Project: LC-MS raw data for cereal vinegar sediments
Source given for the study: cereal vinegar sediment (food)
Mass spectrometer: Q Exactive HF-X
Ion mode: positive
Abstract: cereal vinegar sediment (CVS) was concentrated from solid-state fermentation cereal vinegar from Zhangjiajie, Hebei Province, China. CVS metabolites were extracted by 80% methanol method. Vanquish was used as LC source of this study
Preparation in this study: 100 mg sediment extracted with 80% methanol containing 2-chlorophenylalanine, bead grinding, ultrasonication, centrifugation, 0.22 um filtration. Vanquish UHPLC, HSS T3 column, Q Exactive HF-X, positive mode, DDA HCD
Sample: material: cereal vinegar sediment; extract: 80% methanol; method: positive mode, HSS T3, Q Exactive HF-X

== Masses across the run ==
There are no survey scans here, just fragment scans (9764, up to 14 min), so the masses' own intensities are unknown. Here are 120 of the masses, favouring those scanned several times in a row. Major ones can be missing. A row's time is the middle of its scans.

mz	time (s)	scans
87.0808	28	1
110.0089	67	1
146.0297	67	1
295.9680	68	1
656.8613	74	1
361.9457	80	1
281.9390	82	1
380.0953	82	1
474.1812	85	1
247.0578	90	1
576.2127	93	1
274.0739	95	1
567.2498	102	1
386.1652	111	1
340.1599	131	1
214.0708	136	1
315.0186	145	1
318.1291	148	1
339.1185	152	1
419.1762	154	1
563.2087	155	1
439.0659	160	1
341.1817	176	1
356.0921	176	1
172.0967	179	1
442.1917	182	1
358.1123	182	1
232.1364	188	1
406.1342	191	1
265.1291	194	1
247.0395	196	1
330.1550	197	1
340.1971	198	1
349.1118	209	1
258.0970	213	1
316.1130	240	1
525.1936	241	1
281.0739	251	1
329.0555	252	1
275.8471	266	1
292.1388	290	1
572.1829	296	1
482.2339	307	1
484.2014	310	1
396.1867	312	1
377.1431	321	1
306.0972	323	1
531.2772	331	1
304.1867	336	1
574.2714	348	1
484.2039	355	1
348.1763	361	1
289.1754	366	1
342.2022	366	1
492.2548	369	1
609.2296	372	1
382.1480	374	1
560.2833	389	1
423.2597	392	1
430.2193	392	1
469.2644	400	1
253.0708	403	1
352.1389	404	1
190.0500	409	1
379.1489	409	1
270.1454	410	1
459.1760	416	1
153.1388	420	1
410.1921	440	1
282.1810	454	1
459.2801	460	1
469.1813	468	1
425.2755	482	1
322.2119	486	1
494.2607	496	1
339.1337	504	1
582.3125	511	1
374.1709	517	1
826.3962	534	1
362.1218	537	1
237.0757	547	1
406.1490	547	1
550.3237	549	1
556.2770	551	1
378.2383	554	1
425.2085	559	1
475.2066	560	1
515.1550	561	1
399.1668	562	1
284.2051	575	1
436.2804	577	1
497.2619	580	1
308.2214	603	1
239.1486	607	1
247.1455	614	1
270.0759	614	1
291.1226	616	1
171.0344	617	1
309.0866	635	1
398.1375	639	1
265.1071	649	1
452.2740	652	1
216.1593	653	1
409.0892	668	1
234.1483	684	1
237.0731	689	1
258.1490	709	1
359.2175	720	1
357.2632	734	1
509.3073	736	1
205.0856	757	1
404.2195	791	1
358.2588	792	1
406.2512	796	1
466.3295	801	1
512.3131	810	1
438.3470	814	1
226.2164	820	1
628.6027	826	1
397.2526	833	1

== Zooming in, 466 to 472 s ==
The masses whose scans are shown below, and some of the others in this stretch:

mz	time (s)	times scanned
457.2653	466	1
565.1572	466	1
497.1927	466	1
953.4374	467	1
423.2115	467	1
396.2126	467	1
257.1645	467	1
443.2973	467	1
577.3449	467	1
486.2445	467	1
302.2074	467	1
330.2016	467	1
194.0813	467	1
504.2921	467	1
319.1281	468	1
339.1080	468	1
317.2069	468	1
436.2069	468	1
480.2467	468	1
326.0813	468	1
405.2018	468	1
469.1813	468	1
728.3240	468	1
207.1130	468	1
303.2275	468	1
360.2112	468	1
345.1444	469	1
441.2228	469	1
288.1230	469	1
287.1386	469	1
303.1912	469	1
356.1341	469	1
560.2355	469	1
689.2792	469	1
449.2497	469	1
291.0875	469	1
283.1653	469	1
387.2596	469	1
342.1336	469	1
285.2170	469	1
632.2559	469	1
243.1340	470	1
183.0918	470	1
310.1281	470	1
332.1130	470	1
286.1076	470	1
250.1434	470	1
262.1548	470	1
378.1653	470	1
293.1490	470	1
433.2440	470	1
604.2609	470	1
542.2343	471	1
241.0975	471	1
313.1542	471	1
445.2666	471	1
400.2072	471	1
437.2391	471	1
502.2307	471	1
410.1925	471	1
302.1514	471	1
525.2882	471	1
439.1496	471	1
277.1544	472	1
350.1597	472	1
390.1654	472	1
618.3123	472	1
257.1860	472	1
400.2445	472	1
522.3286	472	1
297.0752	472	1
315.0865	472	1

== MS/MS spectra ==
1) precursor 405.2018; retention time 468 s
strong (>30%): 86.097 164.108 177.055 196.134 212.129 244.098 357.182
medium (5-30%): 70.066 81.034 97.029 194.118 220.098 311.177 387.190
Composition C21H29N2O6+; not identified further.
Peaks:
- 70.066: C4H8N+
- 81.034: C5H5O+
- 86.097: C5H12N+
- 97.029: C5H5O2+
- 164.108: C10H14NO+
- 177.055: C10H9O3+
- 194.118: C11H16NO2+
- 196.134: C11H18NO2+
- 212.129: C11H18NO3+
- 220.098: C12H14NO3+
- 244.098: C14H14NO3+
- 311.177: C19H23N2O2+ (C2H6O4 lost)
- 357.182: C20H25N2O4+ (CH4O2 lost)

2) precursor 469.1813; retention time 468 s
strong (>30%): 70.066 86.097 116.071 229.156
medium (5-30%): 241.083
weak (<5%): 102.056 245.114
Ranked ion formulas (unconfirmed): C21H29N2O10+ 0.64. Assuming C21H29N2O10+: fragment formulas: 245.114 C10H17N2O5+, 241.083 C10H13N2O5+, 229.156 C11H21N2O3+, 116.071 C5H10NO2+, 102.056 C4H8NO2+, 86.097 C5H12N+, 70.066 C4H8N+. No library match.

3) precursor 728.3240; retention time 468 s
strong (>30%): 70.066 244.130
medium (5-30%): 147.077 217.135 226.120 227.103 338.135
Ion formula probably C34H46N7O11+.
Peaks:
- 70.066: C4H8N+
- 147.077: C5H11N2O3+
- 217.135: C13H17N2O+
- 226.120: C10H16N3O3+
- 227.103: C10H15N2O4+
- 244.130: C10H18N3O4+
- 338.135: C15H20N3O6+

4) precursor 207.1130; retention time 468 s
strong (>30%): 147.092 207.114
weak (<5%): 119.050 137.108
Composition C11H15N2O2+; not identified further.
Peaks:
- 119.050: C8H7O+ (C3H8N2O lost)
- 137.108: C8H13N2+ (C3H2O2 lost)
- 147.092: C9H11N2+ (C2H4O2 lost)
- 207.114: C11H15N2O2+ (precursor)

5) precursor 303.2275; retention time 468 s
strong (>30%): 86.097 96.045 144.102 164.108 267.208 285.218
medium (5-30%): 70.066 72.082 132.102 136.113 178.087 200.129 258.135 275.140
Ion formula probably C15H31N2O4+.
Peaks:
- 70.066: C4H8N+
- 72.082: C4H10N+
- 86.097: C5H12N+
- 96.045: C5H6NO+
- 132.102: C6H14NO2+
- 136.113: C9H14N+
- 144.102: C7H14NO2+
- 164.108: C10H14NO+
- 200.129: C10H18NO3+
- 267.208: C15H27N2O2+ (2 H2O lost)
- 285.218: C15H29N2O3+ (H2O lost)

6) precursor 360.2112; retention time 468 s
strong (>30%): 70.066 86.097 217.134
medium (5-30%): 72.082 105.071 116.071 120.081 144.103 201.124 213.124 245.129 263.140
C16H30N3O6+; most likely C16H29N3O6 as [M+H]+. No structure assigned.
Peaks:
- 70.066: C4H8N+
- 72.082: C4H10N+
- 86.097: C5H12N+
- 105.071: C8H9+
- 116.071: C5H10NO2+
- 120.081: C8H10N+
- 144.103: C7H14NO2+
- 201.124: C9H17N2O3+
- 213.124: C10H17N2O3+
- 217.134: C13H17N2O+
- 245.129: C14H17N2O2+
- 263.140: C14H19N2O3+

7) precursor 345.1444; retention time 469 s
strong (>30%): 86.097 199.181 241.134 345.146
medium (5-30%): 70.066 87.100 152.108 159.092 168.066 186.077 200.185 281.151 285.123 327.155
Ion formula probably C18H21N2O5+. The call may need more than this one scan.
Peaks:
- 70.066: C4H8N+
- 86.097: C5H12N+
- 152.108: C9H14NO+
- 159.092: C10H11N2+
- 168.066: C8H10NO3+
- 186.077: C8H12NO4+
- 241.134: C15H17N2O+
- 345.146: C18H21N2O5+ (precursor)
Ranked candidates for C18H20N2O5 [M+H]+:
- Tyr-Tyr, NC(Cc1ccc(O)cc1)C(=O)NC(Cc1ccc(O)cc1)C(=O)O (0.53)
- none of these (0.47)

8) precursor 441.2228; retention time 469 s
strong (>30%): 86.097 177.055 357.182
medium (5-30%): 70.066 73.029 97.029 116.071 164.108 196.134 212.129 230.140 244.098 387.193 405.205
Mass differences fit 3 H2O to 387.193. Ranked ion formulas (unconfirmed): C21H33N2O8+ 0.51. Assuming C21H33N2O8+: assigned product ions: 387.193 C21H27N2O5+, 357.182 C20H25N2O4+, 230.140 C11H20NO4+, 212.129 C11H18NO3+, 196.134 C11H18NO2+, 177.055 C10H9O3+, 164.108 C10H14NO+, 116.071 C5H10NO2+, 97.029 C5H5O2+, 86.097 C5H12N+, 73.029 C3H5O2+, 70.066 C4H8N+. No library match.

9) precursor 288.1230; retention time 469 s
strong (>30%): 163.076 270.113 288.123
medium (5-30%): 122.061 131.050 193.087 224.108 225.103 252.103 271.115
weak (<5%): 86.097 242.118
C16H18NO4+; most likely C16H17NO4 as [M+H]+. No structure assigned.
Peaks:
- 86.097: C5H12N+
- 122.061: C7H8NO+
- 131.050: C9H7O+
- 163.076: C10H11O2+
- 193.087: C11H13O3+ (C5H5NO lost)
- 224.108: C15H14NO+ (CH2O2 + H2O lost)
- 242.118: C15H16NO2+ (CH2O2 lost)
- 252.103: C16H14NO2+ (2 H2O lost)
- 270.113: C16H16NO3+ (H2O lost)
- 288.123: C16H18NO4+ (precursor)

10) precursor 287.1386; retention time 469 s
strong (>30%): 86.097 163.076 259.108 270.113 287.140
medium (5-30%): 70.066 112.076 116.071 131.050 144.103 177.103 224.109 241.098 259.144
C16H19N2O3+; most likely C16H18N2O3 as [M+H]+. No structure assigned.
Peaks:
- 70.066: C4H8N+
- 86.097: C5H12N+
- 112.076: C6H10NO+
- 116.071: C5H10NO2+
- 131.050: C9H7O+
- 144.103: C7H14NO2+
- 163.076: C10H11O2+
- 177.103: C10H13N2O+
- 224.109: C15H14NO+ (CH5NO2 lost)
- 241.098: C14H13N2O2+ (C2H6O lost)
- 259.108: C14H15N2O3+ (C2H4 lost)
- 270.113: C16H16NO3+ (NH3 lost)
- 287.140: C16H19N2O3+ (precursor)

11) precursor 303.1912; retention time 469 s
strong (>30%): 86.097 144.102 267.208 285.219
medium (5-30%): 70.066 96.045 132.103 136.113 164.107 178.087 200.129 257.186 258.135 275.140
C14H27N2O5+; most likely C14H26N2O5 as [M+H]+. No structure assigned.
Peaks:
- 70.066: C4H8N+
- 86.097: C5H12N+
- 96.045: C5H6NO+
- 132.103: C6H14NO2+
- 136.113: C9H14N+
- 144.102: C7H14NO2+
- 164.107: C10H14NO+
- 200.129: C10H18NO3+
- 257.186: C13H25N2O3+ (CH2O2 lost)
- 258.135: C12H20NO5+ (C2H7N lost)

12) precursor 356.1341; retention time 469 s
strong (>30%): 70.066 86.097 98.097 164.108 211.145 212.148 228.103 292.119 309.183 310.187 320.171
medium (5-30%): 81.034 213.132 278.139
Mass differences fit CH2O2 + H2O to 292.119. Small ions: 164.108 C10H14NO+, 98.097 C6H12N+, 86.097 C5H12N+, 81.034 C5H5O+, 70.066 C4H8N+. Possible markers: 86.097 (leucine or isoleucine immonium), 70.066 (proline immonium). Formula: undetermined. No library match.

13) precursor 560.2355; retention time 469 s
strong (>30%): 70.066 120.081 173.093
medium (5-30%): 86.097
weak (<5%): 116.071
C26H34N5O9+; most likely C26H33N5O9 as [M+H]+. No structure assigned.
Peaks:
- 70.066: C4H8N+
- 86.097: C5H12N+
- 116.071: C5H10NO2+
- 120.081: C8H10N+
- 173.093: C7H13N2O3+
Ranked candidates for C26H33N5O9 [M+H]+:
- O=C(O)CCC(NC(=O)C1CCC(=O)N1)C(=O)NC(Cc1ccccc1)C(=O)N1CCCC1C(=O)NCC(=O)O (in silico) (0.21)
- none of these (0.79)

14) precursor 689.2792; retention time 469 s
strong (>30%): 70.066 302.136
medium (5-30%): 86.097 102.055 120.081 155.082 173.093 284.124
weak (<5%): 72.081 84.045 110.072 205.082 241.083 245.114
Small ions: 173.093 C7H13N2O3+, 155.082 C7H11N2O2+, 120.081 C8H10N+, 102.055 C4H8NO2+, 86.097 C5H12N+, 70.066 C4H8N+. Possible markers: 120.081 (phenylalanine immonium), 70.066 (proline immonium). Formula: undetermined. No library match.

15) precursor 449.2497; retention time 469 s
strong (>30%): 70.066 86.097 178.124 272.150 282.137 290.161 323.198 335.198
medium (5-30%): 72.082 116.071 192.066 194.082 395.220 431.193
Mass differences fit 3 H2O to 395.220. Small ions: 116.071 C5H10NO2+, 86.097 C5H12N+, 72.082 C4H10N+, 70.066 C4H8N+. Possible markers: 86.097 (leucine or isoleucine immonium), 70.066 (proline immonium). Ranked ion formulas (unconfirmed): C20H37N2O9+ 0.15. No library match.

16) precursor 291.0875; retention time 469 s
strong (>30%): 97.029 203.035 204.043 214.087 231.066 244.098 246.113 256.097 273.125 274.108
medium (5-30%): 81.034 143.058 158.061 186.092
Likely metal adduct ion.

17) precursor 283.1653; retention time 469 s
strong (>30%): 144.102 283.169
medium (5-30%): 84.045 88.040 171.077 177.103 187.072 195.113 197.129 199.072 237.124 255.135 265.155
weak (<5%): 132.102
Ion formula probably C14H23N2O4+.
Peaks:
- 84.045: C4H6NO+
- 88.040: C3H6NO2+
- 132.102: C6H14NO2+
- 144.102: C7H14NO2+
- 171.077: C7H11N2O3+
- 177.103: C10H13N2O+
- 187.072: C7H11N2O4+ (C7H12 lost)
- 195.113: C10H15N2O2+ (C4H8O2 lost)
- 197.129: C10H17N2O2+ (C4H6O2 lost)
- 199.072: C8H11N2O4+ (C6H12 lost)
- 237.124: C12H17N2O3+ (C2H6O lost)
- 255.135: C12H19N2O4+ (C2H4 lost)
- 265.155: C14H21N2O3+ (H2O lost)
- 283.169: C14H23N2O4+ (precursor)

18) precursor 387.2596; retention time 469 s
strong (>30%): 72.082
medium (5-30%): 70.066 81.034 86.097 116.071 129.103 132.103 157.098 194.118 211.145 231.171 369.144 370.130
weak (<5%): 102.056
C18H35N4O5+; most likely C18H34N4O5 as [M+H]+. No structure assigned.
Peaks:
- 70.066: C4H8N+
- 72.082: C4H10N+
- 81.034: C5H5O+
- 86.097: C5H12N+
- 102.056: C4H8NO2+
- 116.071: C5H10NO2+
- 129.103: C6H13N2O+
- 132.103: C6H14NO2+
- 157.098: C7H13N2O2+
- 194.118: C11H16NO2+
- 211.145: C11H19N2O2+
- 231.171: C11H23N2O3+

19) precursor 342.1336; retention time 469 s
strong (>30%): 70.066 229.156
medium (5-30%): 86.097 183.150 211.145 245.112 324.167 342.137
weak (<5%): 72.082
Small ions: 86.097 C5H12N+, 70.066 C4H8N+. Possible markers: 86.097 (leucine or isoleucine immonium), 70.066 (proline immonium). Formula: undetermined. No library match.

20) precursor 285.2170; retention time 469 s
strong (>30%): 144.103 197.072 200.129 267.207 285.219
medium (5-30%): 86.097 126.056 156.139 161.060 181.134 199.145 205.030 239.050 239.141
Ion formula probably C15H29N2O3+.
Peaks:
- 86.097: C5H12N+
- 126.056: C6H8NO2+
- 144.103: C7H14NO2+
- 156.139: C9H18NO+
- 181.134: C10H17N2O+
- 199.145: C10H19N2O2+ (C5H10O lost)
- 200.129: C10H18NO3+ (C5H11N lost)
- 267.207: C15H27N2O2+ (H2O lost)
- 285.219: C15H29N2O3+ (precursor)

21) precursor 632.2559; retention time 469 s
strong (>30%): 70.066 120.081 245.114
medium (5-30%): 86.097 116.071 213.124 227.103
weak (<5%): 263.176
Small ions: 120.081 C8H10N+, 116.071 C5H10NO2+, 86.097 C5H12N+, 70.066 C4H8N+. Possible markers: 120.081 (phenylalanine immonium), 70.066 (proline immonium). Formula: undetermined. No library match.

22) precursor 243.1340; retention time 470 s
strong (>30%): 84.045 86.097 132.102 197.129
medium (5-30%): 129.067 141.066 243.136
Level 3: related to the [M+H]+ ion of Pyroglutamylvaline, CC(C)C(NC(=O)C1CCC(=O)N1)C(=O)O, with +CH2 (+14.0157 Da). Formula C11H18N2O4, [M+H]+. Likely change: one more CH2 (methylated form or homolog). The link is tentative.
Peaks:
- 84.045: C4H6NO+
- 86.097: C5H12N+
- 129.067: C5H9N2O2+
- 132.102: C6H14NO2+
- 197.129: C10H17N2O2+ (CH2O2 lost)
- 243.136: C11H19N2O4+ (precursor)

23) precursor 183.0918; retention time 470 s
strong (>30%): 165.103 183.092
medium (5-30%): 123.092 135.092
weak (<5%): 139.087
Formula: undetermined. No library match.

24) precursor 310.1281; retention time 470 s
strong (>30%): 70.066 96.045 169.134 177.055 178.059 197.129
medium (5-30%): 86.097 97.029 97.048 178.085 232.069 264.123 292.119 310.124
C15H20NO6+; most likely C15H19NO6 as [M+H]+. No structure assigned.

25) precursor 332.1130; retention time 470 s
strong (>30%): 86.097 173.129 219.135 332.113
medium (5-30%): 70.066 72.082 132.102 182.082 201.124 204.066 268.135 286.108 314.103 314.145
Composition C17H18NO6+; not identified further.
Peaks:
- 70.066: C4H8N+
- 72.082: C4H10N+
- 86.097: C5H12N+
- 182.082: C9H12NO3+
- 204.066: C11H10NO3+
- 286.108: C16H16NO4+ (CH2O2 lost)
- 314.103: C17H16NO5+ (H2O lost)
- 332.113: C17H18NO6+ (precursor)

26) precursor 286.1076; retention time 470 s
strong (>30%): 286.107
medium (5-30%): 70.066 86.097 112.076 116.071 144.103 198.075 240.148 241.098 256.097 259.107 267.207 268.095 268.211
Mass differences fit CH2O to 256.097. Small ions: 144.103 C7H14NO2+, 116.071 C5H10NO2+, 112.076 C6H10NO+, 86.097 C5H12N+, 70.066 C4H8N+. Possible markers: 86.097 (leucine or isoleucine immonium), 70.066 (proline immonium). Formula: undetermined. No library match.

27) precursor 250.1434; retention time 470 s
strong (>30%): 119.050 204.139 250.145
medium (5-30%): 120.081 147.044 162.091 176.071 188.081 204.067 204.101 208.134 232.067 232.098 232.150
Composition C14H20NO3+; not identified further.
Peaks:
- 119.050: C8H7O+
- 120.081: C8H10N+
- 147.044: C9H7O2+
- 162.091: C10H12NO+ (C4H8O2 lost)
- 176.071: C10H10NO2+ (C4H10O lost)
- 204.139: C13H18NO+ (CH2O2 lost)
- 208.134: C12H18NO2+ (C2H2O lost)
- 250.145: C14H20NO3+ (precursor)

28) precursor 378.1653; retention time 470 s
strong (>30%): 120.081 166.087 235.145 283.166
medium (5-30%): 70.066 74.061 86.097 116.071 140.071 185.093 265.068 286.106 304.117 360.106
Ranked ion formulas (unconfirmed): C18H24N3O6+ 0.85. The first would be C18H23N3O6 as [M+H]+. Assuming C18H24N3O6+: fragments: 235.145 C13H19N2O2+, 185.093 C8H13N2O3+, 166.087 C9H12NO2+, 140.071 C7H10NO2+, 120.081 C8H10N+, 116.071 C5H10NO2+, 86.097 C5H12N+, 74.061 C3H8NO+, 70.066 C4H8N+. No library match. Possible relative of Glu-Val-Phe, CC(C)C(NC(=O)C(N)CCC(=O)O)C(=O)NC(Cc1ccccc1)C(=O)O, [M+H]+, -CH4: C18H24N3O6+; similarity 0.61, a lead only.

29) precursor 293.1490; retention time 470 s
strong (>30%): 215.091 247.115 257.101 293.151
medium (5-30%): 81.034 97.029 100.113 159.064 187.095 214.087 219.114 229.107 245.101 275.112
Ion formula probably C15H21N2O4+. This scan alone may not settle the call.

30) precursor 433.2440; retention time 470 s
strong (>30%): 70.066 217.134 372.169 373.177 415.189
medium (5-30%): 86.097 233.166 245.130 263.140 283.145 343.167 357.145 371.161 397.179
Ion formula probably C22H33N4O5+.
Peaks:
- 70.066: C4H8N+
- 86.097: C5H12N+
- 217.134: C13H17N2O+
- 233.166: C14H21N2O+
- 245.130: C14H17N2O2+
- 263.140: C14H19N2O3+
- 283.145: C17H19N2O2+
- 343.167: C19H23N2O4+ (C3H10N2O lost)
- 372.169: C20H24N2O5+•
- 373.177: C20H25N2O5+ (C2H8N2 lost)

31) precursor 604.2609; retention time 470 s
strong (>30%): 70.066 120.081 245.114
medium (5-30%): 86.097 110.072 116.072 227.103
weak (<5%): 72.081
Composition C28H38N5O10+; not identified further.
Peaks:
- 70.066: C4H8N+
- 72.081: C4H10N+
- 86.097: C5H12N+
- 110.072: C5H8N3+
- 116.072: C5H10NO2+
- 120.081: C8H10N+
- 227.103: C10H15N2O4+
- 245.114: C10H17N2O5+

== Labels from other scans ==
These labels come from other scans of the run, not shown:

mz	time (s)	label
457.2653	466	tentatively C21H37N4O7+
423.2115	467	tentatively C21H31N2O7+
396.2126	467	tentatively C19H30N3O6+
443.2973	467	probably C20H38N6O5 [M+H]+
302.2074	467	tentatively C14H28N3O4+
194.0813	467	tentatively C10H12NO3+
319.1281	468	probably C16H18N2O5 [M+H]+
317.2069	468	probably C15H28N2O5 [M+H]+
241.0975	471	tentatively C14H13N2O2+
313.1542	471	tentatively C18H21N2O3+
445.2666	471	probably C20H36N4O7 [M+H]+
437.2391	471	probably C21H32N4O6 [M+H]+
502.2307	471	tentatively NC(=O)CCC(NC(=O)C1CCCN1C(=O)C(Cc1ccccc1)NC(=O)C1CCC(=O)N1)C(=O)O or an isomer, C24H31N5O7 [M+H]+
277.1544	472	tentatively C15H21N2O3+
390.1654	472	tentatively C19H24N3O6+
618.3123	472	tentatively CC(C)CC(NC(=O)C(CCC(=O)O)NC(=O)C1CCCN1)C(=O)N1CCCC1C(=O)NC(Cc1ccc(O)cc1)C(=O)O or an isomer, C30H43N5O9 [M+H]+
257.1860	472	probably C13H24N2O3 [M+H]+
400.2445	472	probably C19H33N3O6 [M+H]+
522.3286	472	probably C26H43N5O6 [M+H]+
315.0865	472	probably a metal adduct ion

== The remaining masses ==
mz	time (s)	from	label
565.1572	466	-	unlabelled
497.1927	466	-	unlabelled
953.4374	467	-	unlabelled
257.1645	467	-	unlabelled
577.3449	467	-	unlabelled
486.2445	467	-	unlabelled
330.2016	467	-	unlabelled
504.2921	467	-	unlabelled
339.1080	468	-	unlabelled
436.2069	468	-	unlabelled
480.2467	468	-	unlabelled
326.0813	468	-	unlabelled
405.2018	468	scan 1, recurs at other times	C21H29N2O6+ (perhaps background, or a peak's tail)
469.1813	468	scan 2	unlabelled
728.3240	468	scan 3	tentatively C34H46N7O11+
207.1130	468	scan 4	C11H15N2O2+
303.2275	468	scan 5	tentatively C15H31N2O4+
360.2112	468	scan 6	probably C16H29N3O6 [M+H]+
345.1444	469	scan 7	tentatively C18H21N2O5+
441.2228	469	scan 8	unlabelled
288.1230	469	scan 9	probably C16H17NO4 [M+H]+
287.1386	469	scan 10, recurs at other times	probably C16H18N2O3 [M+H]+ (perhaps background, or a peak's tail)
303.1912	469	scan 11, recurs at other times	probably C14H26N2O5 [M+H]+ (perhaps background, or a peak's tail)
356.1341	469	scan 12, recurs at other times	unlabelled (perhaps background, or a peak's tail)
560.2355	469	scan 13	probably C26H33N5O9 [M+H]+
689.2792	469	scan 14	unlabelled
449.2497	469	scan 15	unlabelled
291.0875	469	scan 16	probably a metal adduct ion
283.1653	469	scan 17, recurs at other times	tentatively C14H23N2O4+ (perhaps background, or a peak's tail)
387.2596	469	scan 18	probably C18H34N4O5 [M+H]+
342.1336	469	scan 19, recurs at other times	unlabelled (perhaps background, or a peak's tail)
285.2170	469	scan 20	tentatively C15H29N2O3+
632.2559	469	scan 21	unlabelled
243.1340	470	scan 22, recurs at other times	probably C11H18N2O4 [M+H]+ (perhaps background, or a peak's tail)
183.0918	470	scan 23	unlabelled
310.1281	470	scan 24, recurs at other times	probably C15H19NO6 [M+H]+ (perhaps background, or a peak's tail)
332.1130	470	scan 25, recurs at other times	C17H18NO6+ (perhaps background, or a peak's tail)
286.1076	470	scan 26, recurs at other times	unlabelled (perhaps background, or a peak's tail)
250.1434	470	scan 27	C14H20NO3+
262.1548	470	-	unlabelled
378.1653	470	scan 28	unlabelled
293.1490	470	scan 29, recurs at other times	tentatively C15H21N2O4+ (perhaps background, or a peak's tail)
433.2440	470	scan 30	tentatively C22H33N4O5+
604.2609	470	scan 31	C28H38N5O10+
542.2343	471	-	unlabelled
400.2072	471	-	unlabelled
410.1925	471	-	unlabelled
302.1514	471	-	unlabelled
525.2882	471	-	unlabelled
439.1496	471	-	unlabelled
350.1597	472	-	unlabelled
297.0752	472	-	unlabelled